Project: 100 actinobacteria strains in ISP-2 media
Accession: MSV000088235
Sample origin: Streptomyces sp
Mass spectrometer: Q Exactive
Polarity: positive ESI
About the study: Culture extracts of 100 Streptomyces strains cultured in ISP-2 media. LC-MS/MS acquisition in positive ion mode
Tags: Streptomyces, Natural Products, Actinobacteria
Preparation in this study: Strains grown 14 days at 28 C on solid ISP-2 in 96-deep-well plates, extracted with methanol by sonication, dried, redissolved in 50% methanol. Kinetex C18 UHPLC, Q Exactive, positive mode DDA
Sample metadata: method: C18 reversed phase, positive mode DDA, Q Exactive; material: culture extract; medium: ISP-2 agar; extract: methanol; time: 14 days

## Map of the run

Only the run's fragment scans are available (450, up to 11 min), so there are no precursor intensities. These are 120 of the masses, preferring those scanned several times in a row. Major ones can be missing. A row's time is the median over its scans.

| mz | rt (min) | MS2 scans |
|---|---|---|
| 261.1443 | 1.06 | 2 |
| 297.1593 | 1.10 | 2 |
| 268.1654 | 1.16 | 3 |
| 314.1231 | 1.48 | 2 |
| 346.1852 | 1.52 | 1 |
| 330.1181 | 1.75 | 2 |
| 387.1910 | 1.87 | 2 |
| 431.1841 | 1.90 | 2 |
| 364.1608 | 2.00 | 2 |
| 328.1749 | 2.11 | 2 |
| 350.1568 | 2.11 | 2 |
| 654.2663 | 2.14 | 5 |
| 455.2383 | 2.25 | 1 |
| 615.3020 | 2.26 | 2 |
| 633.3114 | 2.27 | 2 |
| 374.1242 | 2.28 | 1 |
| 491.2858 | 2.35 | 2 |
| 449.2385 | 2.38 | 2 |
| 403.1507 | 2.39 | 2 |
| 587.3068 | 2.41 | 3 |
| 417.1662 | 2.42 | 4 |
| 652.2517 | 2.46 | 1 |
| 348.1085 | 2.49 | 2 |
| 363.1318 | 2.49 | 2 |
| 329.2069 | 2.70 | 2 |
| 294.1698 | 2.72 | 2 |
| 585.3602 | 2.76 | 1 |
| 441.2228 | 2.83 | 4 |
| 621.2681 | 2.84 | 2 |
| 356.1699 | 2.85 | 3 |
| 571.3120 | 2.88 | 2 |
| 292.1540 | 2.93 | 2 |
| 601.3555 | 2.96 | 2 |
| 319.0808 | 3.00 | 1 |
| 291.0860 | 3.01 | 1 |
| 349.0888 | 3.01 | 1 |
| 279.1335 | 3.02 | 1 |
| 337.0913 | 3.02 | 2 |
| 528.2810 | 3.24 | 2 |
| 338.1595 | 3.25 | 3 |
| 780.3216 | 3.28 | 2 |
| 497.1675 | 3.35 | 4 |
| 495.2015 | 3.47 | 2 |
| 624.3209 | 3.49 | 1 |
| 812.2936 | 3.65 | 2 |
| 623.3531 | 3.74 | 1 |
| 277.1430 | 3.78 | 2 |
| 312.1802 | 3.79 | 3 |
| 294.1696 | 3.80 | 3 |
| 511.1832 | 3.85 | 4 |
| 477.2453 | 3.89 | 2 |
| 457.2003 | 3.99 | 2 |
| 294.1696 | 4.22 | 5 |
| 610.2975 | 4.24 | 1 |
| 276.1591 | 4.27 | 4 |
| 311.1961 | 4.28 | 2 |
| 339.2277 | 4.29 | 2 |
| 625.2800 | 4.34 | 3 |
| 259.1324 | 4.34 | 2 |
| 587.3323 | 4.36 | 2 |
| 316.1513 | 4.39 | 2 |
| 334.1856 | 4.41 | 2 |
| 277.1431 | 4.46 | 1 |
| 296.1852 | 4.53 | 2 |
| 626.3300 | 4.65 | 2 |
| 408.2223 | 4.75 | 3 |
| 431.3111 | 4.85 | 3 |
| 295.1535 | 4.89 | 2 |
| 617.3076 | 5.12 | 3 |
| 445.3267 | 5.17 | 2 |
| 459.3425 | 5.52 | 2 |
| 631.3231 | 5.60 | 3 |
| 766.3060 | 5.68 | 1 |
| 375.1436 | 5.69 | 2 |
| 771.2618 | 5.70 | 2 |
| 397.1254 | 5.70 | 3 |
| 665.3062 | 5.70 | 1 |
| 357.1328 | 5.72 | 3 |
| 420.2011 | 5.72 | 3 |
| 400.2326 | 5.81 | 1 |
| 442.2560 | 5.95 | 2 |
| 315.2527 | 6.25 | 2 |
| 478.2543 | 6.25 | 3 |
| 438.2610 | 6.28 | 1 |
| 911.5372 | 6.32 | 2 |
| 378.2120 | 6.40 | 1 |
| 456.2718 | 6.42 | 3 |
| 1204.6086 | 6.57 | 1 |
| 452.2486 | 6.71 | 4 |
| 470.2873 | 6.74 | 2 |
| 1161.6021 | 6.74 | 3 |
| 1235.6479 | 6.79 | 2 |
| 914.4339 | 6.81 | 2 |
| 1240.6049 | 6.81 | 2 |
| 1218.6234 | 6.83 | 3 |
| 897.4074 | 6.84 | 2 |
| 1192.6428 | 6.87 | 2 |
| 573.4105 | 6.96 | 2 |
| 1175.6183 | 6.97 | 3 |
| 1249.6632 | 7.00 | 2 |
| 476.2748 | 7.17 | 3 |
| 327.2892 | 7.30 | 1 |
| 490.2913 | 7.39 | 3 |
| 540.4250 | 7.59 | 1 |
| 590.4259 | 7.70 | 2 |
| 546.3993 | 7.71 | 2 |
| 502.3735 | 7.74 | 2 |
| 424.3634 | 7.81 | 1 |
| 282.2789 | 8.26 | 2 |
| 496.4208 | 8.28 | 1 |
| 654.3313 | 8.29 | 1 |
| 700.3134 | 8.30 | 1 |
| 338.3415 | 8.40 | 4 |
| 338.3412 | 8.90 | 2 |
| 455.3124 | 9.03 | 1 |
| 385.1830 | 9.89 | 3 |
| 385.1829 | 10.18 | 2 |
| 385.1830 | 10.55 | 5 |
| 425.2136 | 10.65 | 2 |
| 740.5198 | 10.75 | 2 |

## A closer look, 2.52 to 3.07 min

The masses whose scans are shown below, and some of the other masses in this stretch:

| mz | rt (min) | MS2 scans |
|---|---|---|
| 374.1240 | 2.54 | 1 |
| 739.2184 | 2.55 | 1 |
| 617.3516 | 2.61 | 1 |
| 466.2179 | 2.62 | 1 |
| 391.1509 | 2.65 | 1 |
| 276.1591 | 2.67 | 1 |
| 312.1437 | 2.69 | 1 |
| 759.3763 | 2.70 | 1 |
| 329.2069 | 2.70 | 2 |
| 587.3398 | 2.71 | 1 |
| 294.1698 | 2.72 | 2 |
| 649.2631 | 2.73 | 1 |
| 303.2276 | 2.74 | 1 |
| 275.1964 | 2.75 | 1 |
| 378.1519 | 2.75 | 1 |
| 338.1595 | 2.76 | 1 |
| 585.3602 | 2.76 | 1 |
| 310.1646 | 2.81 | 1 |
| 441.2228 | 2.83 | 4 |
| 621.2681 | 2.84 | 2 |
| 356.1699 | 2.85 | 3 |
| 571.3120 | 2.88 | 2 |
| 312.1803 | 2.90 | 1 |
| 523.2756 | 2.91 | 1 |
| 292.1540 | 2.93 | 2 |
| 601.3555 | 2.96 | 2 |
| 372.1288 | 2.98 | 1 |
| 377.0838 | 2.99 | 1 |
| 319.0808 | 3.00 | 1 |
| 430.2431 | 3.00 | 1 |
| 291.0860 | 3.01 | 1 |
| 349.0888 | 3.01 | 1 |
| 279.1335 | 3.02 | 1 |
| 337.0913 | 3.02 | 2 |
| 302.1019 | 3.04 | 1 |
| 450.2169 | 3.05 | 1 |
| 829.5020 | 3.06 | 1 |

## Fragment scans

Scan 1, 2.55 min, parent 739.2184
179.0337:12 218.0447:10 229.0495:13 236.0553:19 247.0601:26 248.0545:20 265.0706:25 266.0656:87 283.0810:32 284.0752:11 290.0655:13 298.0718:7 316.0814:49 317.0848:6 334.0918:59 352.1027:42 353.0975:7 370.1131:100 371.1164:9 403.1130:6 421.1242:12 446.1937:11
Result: Possibly a dimer of the ion at 370.1131. Ranked ion formulas (unconfirmed): C32H39N2O18+, score 0.12.

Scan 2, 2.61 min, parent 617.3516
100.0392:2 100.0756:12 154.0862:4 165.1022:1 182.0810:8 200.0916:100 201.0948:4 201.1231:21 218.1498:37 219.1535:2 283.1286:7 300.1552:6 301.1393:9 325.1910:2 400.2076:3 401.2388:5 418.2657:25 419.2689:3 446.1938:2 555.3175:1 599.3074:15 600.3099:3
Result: [M+H]+ of C27H48N6O10; a weak lead is O=C1CCC(=O)N(O)CCCCCNC(=O)CCC(=O)N(O)CCCCCN(O)C(=O)CCC(=O)N(O)CCCCCN1 or something close to it. This scan alone may not settle the call. Estimated probability 0.51.
Peak formulas, by exact mass:
418.2657: C18H36N5O6+
300.1552: C13H22N3O5+
218.1498: C9H20N3O3+
201.1231: C9H17N2O3+
200.0916: C9H14NO4+
182.0810: C9H12NO3+
154.0862: C8H12NO2+
100.0756: C5H10NO+

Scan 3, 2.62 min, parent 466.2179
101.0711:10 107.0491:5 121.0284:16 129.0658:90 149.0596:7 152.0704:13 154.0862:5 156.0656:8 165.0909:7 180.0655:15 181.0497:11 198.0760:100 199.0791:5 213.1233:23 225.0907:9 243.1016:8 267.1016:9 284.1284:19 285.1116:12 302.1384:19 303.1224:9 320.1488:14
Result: C22H32N3O8+; most likely C22H31N3O8 as [M+H]+. No structure assigned. Estimated probability 0.82.
Peak formulas, by exact mass:
320.1488: C17H22NO5+
303.1224: C17H19O5+
302.1384: C17H20NO4+
285.1116: C17H17O4+
284.1284: C17H18NO3+
243.1016: C15H15O3+
225.0907: C15H13O2+
213.1233: C10H17N2O3+
198.0760: C9H12NO4+
181.0497: C9H9O4+
180.0655: C9H10NO3+
165.0909: C10H13O2+
156.0656: C7H10NO3+
154.0862: C8H12NO2+
152.0704: C8H10NO2+
149.0596: C9H9O2+
129.0658: C5H9N2O2+
121.0284: C7H5O2+
107.0491: C7H7O+
101.0711: C4H9N2O+

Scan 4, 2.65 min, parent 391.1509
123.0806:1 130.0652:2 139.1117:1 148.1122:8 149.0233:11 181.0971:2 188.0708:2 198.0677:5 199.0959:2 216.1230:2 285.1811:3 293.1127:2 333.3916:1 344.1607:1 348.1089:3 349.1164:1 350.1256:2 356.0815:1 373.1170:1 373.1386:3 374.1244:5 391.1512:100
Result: Losses from the precursor: NH3 to 374.1244, C8H13NO5 to 188.0708. Ranked ion formulas (unconfirmed): C19H23N2O7+, score 0.83; C14H28N2NaO7S+, score 0.11. Top candidate: [M+H]+ of C19H22N2O7. Assuming C19H23N2O7+: fragments: 374.1244 C19H20NO7+, 373.1386 C19H21N2O6+, 348.1089 C17H18NO7+, 293.1127 C14H17N2O5+, 216.1230 C10H18NO4+, 199.0959 C10H15O4+, 188.0708 C11H10NO2+, 181.0971 C9H13N2O2+, 149.0233 C8H5O3+, 148.1122 C10H14N+, 139.1117 C9H15O+, 130.0652 C9H8N+, 123.0806 C8H11O+.

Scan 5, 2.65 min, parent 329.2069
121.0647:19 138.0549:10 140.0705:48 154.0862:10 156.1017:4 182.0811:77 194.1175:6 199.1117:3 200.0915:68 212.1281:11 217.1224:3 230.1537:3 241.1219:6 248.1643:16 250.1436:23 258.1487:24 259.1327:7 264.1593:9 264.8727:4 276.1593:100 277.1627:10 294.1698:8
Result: C16H29N2O5+; most likely C16H25NO5 as [M+NH4]+. No structure assigned. Estimated probability 0.96.
Peak formulas, by exact mass:
294.1698: C16H24NO4+
276.1593: C16H22NO3+
264.1593: C15H22NO3+
258.1487: C16H20NO2+
250.1436: C14H20NO3+
248.1643: C15H22NO2+
212.1281: C11H18NO3+
200.0915: C9H14NO4+
194.1175: C11H16NO2+
182.0811: C9H12NO3+
156.1017: C8H14NO2+
154.0862: C8H12NO2+
140.0705: C7H10NO2+
138.0549: C7H8NO2+
121.0647: C8H9O+

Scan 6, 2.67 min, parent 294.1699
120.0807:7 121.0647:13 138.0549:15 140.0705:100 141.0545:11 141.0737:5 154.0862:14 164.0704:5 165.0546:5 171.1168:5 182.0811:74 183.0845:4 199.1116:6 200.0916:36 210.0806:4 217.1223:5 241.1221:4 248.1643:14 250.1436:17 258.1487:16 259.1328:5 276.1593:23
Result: Elutes with scan 5, and the two masses fit one molecule, C16H25NO5, as [M+NH4]+ there and [M+H-H2O]+ here. That would make the ion C16H24NO4+.
Peak formulas, by exact mass:
276.1593: C16H22NO3+
259.1328: C16H19O3+
258.1487: C16H20NO2+
250.1436: C14H20NO3+
248.1643: C15H22NO2+
241.1221: C16H17O2+
217.1223: C14H17O2+
200.0916: C9H14NO4+
199.1116: C14H15O+
182.0811: C9H12NO3+
171.1168: C13H15+
165.0546: C9H9O3+
164.0704: C9H10NO2+
154.0862: C8H12NO2+
141.0545: C7H9O3+
140.0705: C7H10NO2+
138.0549: C7H8NO2+
121.0647: C8H9O+
120.0807: C8H10N+

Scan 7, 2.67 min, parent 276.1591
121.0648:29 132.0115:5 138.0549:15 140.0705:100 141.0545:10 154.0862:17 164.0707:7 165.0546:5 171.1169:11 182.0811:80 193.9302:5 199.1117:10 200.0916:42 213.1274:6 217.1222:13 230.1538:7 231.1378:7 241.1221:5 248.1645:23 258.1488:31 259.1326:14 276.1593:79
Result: Comes out with scan 5, and together they fit one molecule, C16H25NO5, as [M+NH4]+ there and [M+H-2H2O]+ here. That would make the ion C16H22NO3+.
Peak formulas, by exact mass:
276.1593: precursor
259.1326: C16H19O3+
258.1488: C16H20NO2+
248.1645: C15H22NO2+
241.1221: C16H17O2+
231.1378: C15H19O2+
230.1538: C15H20NO+
217.1222: C14H17O2+
213.1274: C15H17O+
199.1117: C14H15O+
182.0811: C9H12NO3+
171.1169: C13H15+
165.0546: C9H9O3+
164.0707: C9H10NO2+
154.0862: C8H12NO2+
141.0545: C7H9O3+
140.0705: C7H10NO2+
138.0549: C7H8NO2+
121.0648: C8H9O+

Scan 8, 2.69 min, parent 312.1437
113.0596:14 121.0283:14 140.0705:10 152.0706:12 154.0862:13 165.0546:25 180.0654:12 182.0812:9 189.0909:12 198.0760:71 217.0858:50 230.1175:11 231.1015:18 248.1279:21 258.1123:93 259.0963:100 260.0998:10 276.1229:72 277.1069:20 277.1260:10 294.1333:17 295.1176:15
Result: The ion is C15H22NO6+. Estimated probability 1.00.
Peak formulas, by exact mass:
295.1176: C15H19O6+
294.1333: C15H20NO5+
277.1069: C15H17O5+
276.1229: C15H18NO4+
259.0963: C15H15O4+
258.1123: C15H16NO3+
248.1279: C14H18NO3+
231.1015: C14H15O3+
230.1175: C14H16NO2+
217.0858: C13H13O3+
198.0760: C9H12NO4+
189.0909: C12H13O2+
182.0812: C9H12NO3+
180.0654: C9H10NO3+
165.0546: C9H9O3+
154.0862: C8H12NO2+
152.0706: C8H10NO2+
140.0705: C7H10NO2+
121.0283: C7H5O2+
113.0596: C6H9O2+

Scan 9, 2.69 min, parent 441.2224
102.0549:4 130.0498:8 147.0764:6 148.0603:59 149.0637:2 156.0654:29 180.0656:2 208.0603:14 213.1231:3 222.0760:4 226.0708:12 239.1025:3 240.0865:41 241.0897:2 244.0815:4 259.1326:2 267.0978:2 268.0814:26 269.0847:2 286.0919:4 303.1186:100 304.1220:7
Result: Ion formula probably C21H33N2O8+. Estimated probability 0.64.
Peak formulas, by exact mass:
303.1186: C12H19N2O7+
286.0919: C12H16NO7+
268.0814: C12H14NO6+
240.0865: C11H14NO5+
226.0708: C10H12NO5+
208.0603: C10H10NO4+
156.0654: C7H10NO3+
148.0603: C5H10NO4+
147.0764: C5H11N2O3+
130.0498: C5H8NO3+

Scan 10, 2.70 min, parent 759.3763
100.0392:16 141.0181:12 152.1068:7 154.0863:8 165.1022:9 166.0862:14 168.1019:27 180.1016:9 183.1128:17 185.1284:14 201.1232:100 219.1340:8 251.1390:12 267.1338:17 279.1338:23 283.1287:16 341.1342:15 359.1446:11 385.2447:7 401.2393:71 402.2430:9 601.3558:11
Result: C33H55N6O14+; most likely C33H54N6O14 as [M+H]+. No structure assigned. Estimated probability 0.83.
Peak formulas, by exact mass:
251.1390: C13H19N2O3+
219.1340: C9H19N2O4+
201.1232: C9H17N2O3+
185.1284: C9H17N2O2+
183.1128: C9H15N2O2+
180.1016: C10H14NO2+
168.1019: C9H14NO2+
166.0862: C9H12NO2+
165.1022: C9H13N2O+
154.0863: C8H12NO2+
152.1068: C9H14NO+
141.0181: C6H5O4+
100.0392: C4H6NO2+

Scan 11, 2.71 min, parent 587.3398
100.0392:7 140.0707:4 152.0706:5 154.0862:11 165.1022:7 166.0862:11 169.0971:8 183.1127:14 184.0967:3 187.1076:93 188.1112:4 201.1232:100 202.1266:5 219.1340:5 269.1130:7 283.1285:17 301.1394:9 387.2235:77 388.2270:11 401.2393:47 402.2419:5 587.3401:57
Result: [M+H]+ of desmethylenylnocardamine (C26H46N6O9); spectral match. O=C1CCC(=O)N(O)CCCCCNC(=O)CCC(=O)N(O)CCCCNC(=O)CCC(=O)N(O)CCCCCN1 Stereochemistry is not determined.
Peak formulas, by exact mass:
587.3401: precursor
401.2393: C18H33N4O6+
387.2235: C17H31N4O6+
283.1285: C13H19N2O5+
269.1130: C12H17N2O5+
219.1340: C9H19N2O4+
201.1232: C9H17N2O3+
187.1076: C8H15N2O3+
184.0967: C9H14NO3+
183.1127: C9H15N2O2+
169.0971: C8H13N2O2+
166.0862: C9H12NO2+
165.1022: C9H13N2O+
154.0862: C8H12NO2+
152.0706: C8H10NO2+
140.0707: C7H10NO2+
100.0392: C4H6NO2+

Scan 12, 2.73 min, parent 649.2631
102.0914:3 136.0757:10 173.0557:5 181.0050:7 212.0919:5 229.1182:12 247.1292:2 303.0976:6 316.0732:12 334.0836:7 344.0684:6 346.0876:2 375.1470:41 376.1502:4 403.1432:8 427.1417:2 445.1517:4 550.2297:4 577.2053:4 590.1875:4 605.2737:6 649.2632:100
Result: Losses from the precursor: CO2 to 605.2737. Fragments with one fitting formula: 173.0557 C6H9N2O4+, 136.0757 C8H10NO+, 102.0914 C5H12NO+. Commonly read as 136.0757 (tyrosine immonium), though other structures fit.

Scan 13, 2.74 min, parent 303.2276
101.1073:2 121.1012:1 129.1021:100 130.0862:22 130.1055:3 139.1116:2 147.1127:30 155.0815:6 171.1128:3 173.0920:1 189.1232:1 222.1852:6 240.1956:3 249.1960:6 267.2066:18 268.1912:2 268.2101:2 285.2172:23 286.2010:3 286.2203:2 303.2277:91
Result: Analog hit: 3-hydroxynonanoyl 2-aminopentanoic acid | CCCCCCC(O)CC(=O)NC(CCC)C(=O)O | [M+H]+ | delta +29.0265 | +CH3N. Likely C15H30N2O4, observed as [M+H]+. The formula is firmer than the structure.
Peak formulas, by exact mass:
303.2277: precursor
285.2172: C15H29N2O3+
267.2066: C15H27N2O2+
173.0920: C7H13N2O3+
147.1127: C6H15N2O2+
139.1116: C9H15O+
130.0862: C6H12NO2+
129.1021: C6H13N2O+
121.1012: C9H13+

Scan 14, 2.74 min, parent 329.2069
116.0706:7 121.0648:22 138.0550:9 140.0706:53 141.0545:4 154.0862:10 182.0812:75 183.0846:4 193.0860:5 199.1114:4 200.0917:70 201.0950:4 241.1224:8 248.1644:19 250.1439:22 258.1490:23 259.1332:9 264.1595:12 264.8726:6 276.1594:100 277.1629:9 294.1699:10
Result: C16H29N2O5+; most likely C16H25NO5 as [M+NH4]+. No structure assigned. Estimated probability 0.96.
Peak formulas, by exact mass:
294.1699: C16H24NO4+
276.1594: C16H22NO3+
264.1595: C15H22NO3+
258.1490: C16H20NO2+
250.1439: C14H20NO3+
248.1644: C15H22NO2+
200.0917: C9H14NO4+
199.1114: C14H15O+
182.0812: C9H12NO3+
154.0862: C8H12NO2+
141.0545: C7H9O3+
140.0706: C7H10NO2+
138.0550: C7H8NO2+
121.0648: C8H9O+
116.0706: C5H10NO2+

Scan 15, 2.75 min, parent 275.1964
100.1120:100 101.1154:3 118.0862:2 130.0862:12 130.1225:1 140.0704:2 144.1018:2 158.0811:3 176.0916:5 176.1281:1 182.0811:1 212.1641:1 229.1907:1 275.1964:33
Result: C13H27N2O4+; most likely C13H26N2O4 as [M+H]+. No structure assigned. Estimated probability 1.00.
Peak formulas, by exact mass:
275.1964: precursor
176.0916: C7H14NO4+
130.0862: C6H12NO2+
100.1120: C6H14N+
Possible structures for C13H26N2O4 [M+H]+ (probability):
valinoctin A, CCCCCC(N)C(O)C(=O)NC(C(=O)O)C(C)C 0.28
CC(C)CCC(N)C(O)C(=O)NC(C(=O)O)C(C)C 0.04
something else 0.68

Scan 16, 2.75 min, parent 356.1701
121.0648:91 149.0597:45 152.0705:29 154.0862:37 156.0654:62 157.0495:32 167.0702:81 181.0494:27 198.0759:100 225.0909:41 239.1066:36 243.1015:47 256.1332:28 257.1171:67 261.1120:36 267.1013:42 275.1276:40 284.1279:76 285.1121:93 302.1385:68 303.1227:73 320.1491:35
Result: C17H26NO7+; most likely C17H25NO7 as [M+H]+. No structure assigned. Estimated probability 0.95.
Peak formulas, by exact mass:
320.1491: C17H22NO5+
303.1227: C17H19O5+
302.1385: C17H20NO4+
285.1121: C17H17O4+
284.1279: C17H18NO3+
275.1276: C16H19O4+
267.1013: C17H15O3+
261.1120: C15H17O4+
257.1171: C16H17O3+
256.1332: C16H18NO2+
243.1015: C15H15O3+
239.1066: C16H15O2+
225.0909: C15H13O2+
198.0759: C9H12NO4+
181.0494: C9H9O4+
167.0702: C9H11O3+
157.0495: C7H9O4+
156.0654: C7H10NO3+
154.0862: C8H12NO2+
152.0705: C8H10NO2+
149.0597: C9H9O2+
121.0648: C8H9O+

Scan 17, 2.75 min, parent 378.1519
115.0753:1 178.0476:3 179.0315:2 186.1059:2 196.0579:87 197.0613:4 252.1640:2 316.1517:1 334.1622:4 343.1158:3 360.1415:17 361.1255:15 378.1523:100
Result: C17H25NNaO7+; most likely C17H25NO7 as [M+Na]+. No structure assigned. Estimated probability 0.94.
Peak formulas, by exact mass:
378.1523: precursor
361.1255: C17H22NaO7+
360.1415: C17H23NNaO6+
334.1622: C16H25NNaO5+
196.0579: C7H11NNaO4+

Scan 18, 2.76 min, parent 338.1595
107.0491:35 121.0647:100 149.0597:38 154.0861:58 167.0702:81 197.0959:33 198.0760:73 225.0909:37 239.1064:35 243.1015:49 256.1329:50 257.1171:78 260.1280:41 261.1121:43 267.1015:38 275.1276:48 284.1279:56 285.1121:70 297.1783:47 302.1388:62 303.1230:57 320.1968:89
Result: The ion is C17H24NO6+. Estimated probability 1.00.
Peak formulas, by exact mass:
303.1230: C17H19O5+
302.1388: C17H20NO4+
285.1121: C17H17O4+
284.1279: C17H18NO3+
275.1276: C16H19O4+
267.1015: C17H15O3+
261.1121: C15H17O4+
260.1280: C15H18NO3+
257.1171: C16H17O3+
256.1329: C16H18NO2+
243.1015: C15H15O3+
239.1064: C16H15O2+
225.0909: C15H13O2+
198.0760: C9H12NO4+
197.0959: C14H13O+
167.0702: C9H11O3+
154.0861: C8H12NO2+
149.0597: C9H9O2+
121.0647: C8H9O+
107.0491: C7H7O+

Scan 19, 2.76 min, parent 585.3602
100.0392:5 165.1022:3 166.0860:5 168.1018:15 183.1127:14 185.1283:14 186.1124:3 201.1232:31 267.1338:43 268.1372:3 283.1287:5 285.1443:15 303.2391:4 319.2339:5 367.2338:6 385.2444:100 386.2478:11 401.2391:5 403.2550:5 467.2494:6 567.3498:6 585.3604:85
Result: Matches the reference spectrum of dehydroxynocardamine. Formula C27H48N6O8, ion [M+H]+, structure O=C1CCC(=O)NCCCCCN(O)C(=O)CCC(=O)NCCCCCN(O)C(=O)CCC(=O)NCCCCCN1.
Peak formulas, by exact mass:
585.3604: precursor
467.2494: C22H35N4O7+
403.2550: C18H35N4O6+
401.2391: C18H33N4O6+
385.2444: C18H33N4O5+
319.2339: C14H31N4O4+
303.2391: C14H31N4O3+
267.1338: C13H19N2O4+
201.1232: C9H17N2O3+
186.1124: C9H16NO3+
185.1283: C9H17N2O2+
183.1127: C9H15N2O2+
168.1018: C9H14NO2+
166.0860: C9H12NO2+
165.1022: C9H13N2O+
100.0392: C4H6NO2+

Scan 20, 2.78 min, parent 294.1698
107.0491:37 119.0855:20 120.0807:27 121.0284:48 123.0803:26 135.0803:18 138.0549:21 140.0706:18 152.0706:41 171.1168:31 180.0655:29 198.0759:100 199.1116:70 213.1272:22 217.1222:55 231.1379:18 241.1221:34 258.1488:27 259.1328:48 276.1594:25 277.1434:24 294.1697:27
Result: Comes out with scan 5, and the two masses fit one molecule, C16H25NO5, as [M+NH4]+ there and [M+H-H2O]+ here. The ion is then C16H24NO4+.
Peak formulas, by exact mass:
294.1697: precursor
277.1434: C16H21O4+
276.1594: C16H22NO3+
259.1328: C16H19O3+
258.1488: C16H20NO2+
241.1221: C16H17O2+
231.1379: C15H19O2+
217.1222: C14H17O2+
213.1272: C15H17O+
199.1116: C14H15O+
198.0759: C9H12NO4+
180.0655: C9H10NO3+
171.1168: C13H15+
152.0706: C8H10NO2+
140.0706: C7H10NO2+
138.0549: C7H8NO2+
135.0803: C9H11O+
123.0803: C8H11O+
121.0284: C7H5O2+
120.0807: C8H10N+
119.0855: C9H11+
107.0491: C7H7O+

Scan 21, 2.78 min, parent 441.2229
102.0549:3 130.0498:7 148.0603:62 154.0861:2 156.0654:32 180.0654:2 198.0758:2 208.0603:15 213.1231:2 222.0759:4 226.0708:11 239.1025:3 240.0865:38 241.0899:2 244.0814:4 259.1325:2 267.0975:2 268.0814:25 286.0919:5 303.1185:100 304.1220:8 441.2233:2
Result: Ion formula probably C21H33N2O8+. Estimated probability 0.64.
Peak formulas, by exact mass:
441.2233: precursor
303.1185: C12H19N2O7+
286.0919: C12H16NO7+
268.0814: C12H14NO6+
240.0865: C11H14NO5+
226.0708: C10H12NO5+
208.0603: C10H10NO4+
156.0654: C7H10NO3+
148.0603: C5H10NO4+
130.0498: C5H8NO3+

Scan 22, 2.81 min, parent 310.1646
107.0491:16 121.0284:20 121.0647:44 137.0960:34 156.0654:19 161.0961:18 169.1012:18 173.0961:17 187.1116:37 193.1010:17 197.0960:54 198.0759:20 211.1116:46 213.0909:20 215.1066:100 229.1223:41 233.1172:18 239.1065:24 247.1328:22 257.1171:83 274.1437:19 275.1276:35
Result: The ion is C16H24NO5+. Estimated probability 1.00.
Peak formulas, by exact mass:
275.1276: C16H19O4+
274.1437: C16H20NO3+
257.1171: C16H17O3+
247.1328: C15H19O3+
239.1065: C16H15O2+
233.1172: C14H17O3+
229.1223: C15H17O2+
215.1066: C14H15O2+
213.0909: C14H13O2+
211.1116: C15H15O+
198.0759: C9H12NO4+
197.0960: C14H13O+
193.1010: C15H13+
187.1116: C13H15O+
173.0961: C12H13O+
169.1012: C13H13+
161.0961: C11H13O+
156.0654: C7H10NO3+
137.0960: C9H13O+
121.0647: C8H9O+
121.0284: C7H5O2+
107.0491: C7H7O+

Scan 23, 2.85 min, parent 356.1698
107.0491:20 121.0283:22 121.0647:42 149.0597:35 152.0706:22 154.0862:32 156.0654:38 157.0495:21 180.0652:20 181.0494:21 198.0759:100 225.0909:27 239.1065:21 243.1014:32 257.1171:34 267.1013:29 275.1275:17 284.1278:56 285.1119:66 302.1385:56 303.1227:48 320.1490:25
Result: The ion is C17H26NO7+. Estimated probability 1.00.
Peak formulas, by exact mass:
320.1490: C17H22NO5+
303.1227: C17H19O5+
302.1385: C17H20NO4+
285.1119: C17H17O4+
284.1278: C17H18NO3+
275.1275: C16H19O4+
267.1013: C17H15O3+
257.1171: C16H17O3+
243.1014: C15H15O3+
239.1065: C16H15O2+
225.0909: C15H13O2+
198.0759: C9H12NO4+
181.0494: C9H9O4+
180.0652: C9H10NO3+
157.0495: C7H9O4+
156.0654: C7H10NO3+
154.0862: C8H12NO2+
152.0706: C8H10NO2+
149.0597: C9H9O2+
121.0647: C8H9O+
121.0283: C7H5O2+
107.0491: C7H7O+

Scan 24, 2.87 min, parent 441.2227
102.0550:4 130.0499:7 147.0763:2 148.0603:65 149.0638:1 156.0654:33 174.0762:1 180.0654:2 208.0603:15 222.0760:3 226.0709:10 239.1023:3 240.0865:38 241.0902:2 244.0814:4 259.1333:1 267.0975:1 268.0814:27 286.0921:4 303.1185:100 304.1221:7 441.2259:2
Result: Ion formula probably C21H33N2O8+. Estimated probability 0.64.
Peak formulas, by exact mass:
441.2259: precursor
303.1185: C12H19N2O7+
286.0921: C12H16NO7+
268.0814: C12H14NO6+
240.0865: C11H14NO5+
226.0709: C10H12NO5+
208.0603: C10H10NO4+
156.0654: C7H10NO3+
148.0603: C5H10NO4+
130.0499: C5H8NO3+

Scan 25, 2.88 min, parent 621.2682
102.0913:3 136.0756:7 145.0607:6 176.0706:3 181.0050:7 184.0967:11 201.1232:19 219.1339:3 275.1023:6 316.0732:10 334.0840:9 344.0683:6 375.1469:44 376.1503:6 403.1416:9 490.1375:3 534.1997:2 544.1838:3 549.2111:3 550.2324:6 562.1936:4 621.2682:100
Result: Losses from the precursor: C3H9N to 562.1936. Fragments with one fitting formula: 145.0607 C5H9N2O3+.

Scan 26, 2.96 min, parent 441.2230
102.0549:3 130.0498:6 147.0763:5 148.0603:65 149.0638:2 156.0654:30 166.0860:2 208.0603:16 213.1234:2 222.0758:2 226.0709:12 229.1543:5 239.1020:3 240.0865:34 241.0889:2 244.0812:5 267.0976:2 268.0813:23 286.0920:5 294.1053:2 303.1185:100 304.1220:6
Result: Ion formula probably C21H33N2O8+. Estimated probability 0.64.
Peak formulas, by exact mass:
303.1185: C12H19N2O7+
286.0920: C12H16NO7+
268.0813: C12H14NO6+
244.0812: C10H14NO6+
240.0865: C11H14NO5+
229.1543: C11H21N2O3+
226.0709: C10H12NO5+
208.0603: C10H10NO4+
156.0654: C7H10NO3+
148.0603: C5H10NO4+
147.0763: C5H11N2O3+
130.0498: C5H8NO3+

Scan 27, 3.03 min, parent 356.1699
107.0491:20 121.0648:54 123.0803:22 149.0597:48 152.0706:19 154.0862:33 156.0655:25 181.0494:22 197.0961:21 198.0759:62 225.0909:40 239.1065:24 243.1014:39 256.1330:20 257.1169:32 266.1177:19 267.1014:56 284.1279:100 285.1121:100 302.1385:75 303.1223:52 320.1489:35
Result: C17H26NO7+; most likely C17H25NO7 as [M+H]+. No structure assigned. Estimated probability 0.94.
Peak formulas, by exact mass:
320.1489: C17H22NO5+
303.1223: C17H19O5+
302.1385: C17H20NO4+
285.1121: C17H17O4+
284.1279: C17H18NO3+
267.1014: C17H15O3+
266.1177: C17H16NO2+
257.1169: C16H17O3+
256.1330: C16H18NO2+
243.1014: C15H15O3+
239.1065: C16H15O2+
225.0909: C15H13O2+
198.0759: C9H12NO4+
197.0961: C14H13O+
181.0494: C9H9O4+
156.0655: C7H10NO3+
154.0862: C8H12NO2+
152.0706: C8H10NO2+
149.0597: C9H9O2+
123.0803: C8H11O+
121.0648: C8H9O+
107.0491: C7H7O+

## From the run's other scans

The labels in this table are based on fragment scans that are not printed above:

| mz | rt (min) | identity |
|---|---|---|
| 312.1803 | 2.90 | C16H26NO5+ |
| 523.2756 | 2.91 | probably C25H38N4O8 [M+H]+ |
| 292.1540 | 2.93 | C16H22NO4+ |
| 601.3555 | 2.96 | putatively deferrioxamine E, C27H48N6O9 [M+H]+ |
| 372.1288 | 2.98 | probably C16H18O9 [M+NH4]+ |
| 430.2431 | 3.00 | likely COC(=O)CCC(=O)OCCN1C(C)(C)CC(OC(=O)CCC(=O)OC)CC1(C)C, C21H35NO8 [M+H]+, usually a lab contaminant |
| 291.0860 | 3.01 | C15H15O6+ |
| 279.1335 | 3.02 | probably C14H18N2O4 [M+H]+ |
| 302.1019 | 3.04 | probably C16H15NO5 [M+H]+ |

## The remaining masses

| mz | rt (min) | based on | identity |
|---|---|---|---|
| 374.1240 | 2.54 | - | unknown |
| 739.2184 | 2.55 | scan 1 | unknown |
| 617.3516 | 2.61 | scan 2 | tentatively O=C1CCC(=O)N(O)CCCCCNC(=O)CCC(=O)N(O)CCCCCN(O)C(=O)CCC(=O)N(O)CCCCCN1 or an isomer, C27H48N6O10 [M+H]+ |
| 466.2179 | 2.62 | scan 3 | probably C22H31N3O8 [M+H]+ |
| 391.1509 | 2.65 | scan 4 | unknown |
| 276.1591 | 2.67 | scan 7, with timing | probably [M+H-2H2O]+ of the molecule that gives 329.2069 (C16H25NO5) |
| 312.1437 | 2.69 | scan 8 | C15H22NO6+ |
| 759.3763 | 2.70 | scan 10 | probably C33H54N6O14 [M+H]+ |
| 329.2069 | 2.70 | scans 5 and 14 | probably C16H25NO5 [M+NH4]+ |
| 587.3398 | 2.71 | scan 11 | putatively desmethylenylnocardamine, C26H46N6O9 [M+H]+ |
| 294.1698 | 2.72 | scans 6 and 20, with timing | probably [M+H-H2O]+ of the molecule that gives 329.2069 (C16H25NO5) |
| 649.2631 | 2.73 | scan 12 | unknown |
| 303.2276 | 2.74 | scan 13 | probably C15H30N2O4 [M+H]+ |
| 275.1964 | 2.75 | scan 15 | probably C13H26N2O4 [M+H]+ |
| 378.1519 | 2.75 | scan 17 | probably C17H25NO7 [M+Na]+ |
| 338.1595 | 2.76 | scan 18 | C17H24NO6+ |
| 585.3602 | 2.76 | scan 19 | putatively dehydroxynocardamine, C27H48N6O8 [M+H]+ |
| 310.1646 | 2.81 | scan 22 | C16H24NO5+ |
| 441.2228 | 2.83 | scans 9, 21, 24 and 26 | tentatively C21H33N2O8+ |
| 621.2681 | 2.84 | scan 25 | unknown |
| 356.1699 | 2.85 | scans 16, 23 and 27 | probably C17H25NO7 [M+H]+ |
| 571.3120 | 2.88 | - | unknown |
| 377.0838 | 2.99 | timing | probably [M+Na]+ of the molecule that gives 372.1288 (C16H18O9) |
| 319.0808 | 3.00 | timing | probably [M+H-2H2O]+ of the molecule that gives 372.1288 (C16H18O9) |
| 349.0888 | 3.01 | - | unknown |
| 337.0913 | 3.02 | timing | probably [M+H-H2O]+ of the molecule that gives 372.1288 (C16H18O9) |
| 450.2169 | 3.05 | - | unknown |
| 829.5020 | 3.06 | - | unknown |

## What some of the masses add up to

- At 2.70 min, 3 masses probably come from one molecule, C16H25NO5: 329.2069 [M+NH4]+, 294.1698 [M+H-H2O]+ and 276.1591 [M+H-2H2O]+.
- At 2.98 min, 4 masses probably come from one molecule, C16H18O9: 372.1288 [M+NH4]+, 377.0838 [M+Na]+, 337.0913 [M+H-H2O]+ and 319.0808 [M+H-2H2O]+.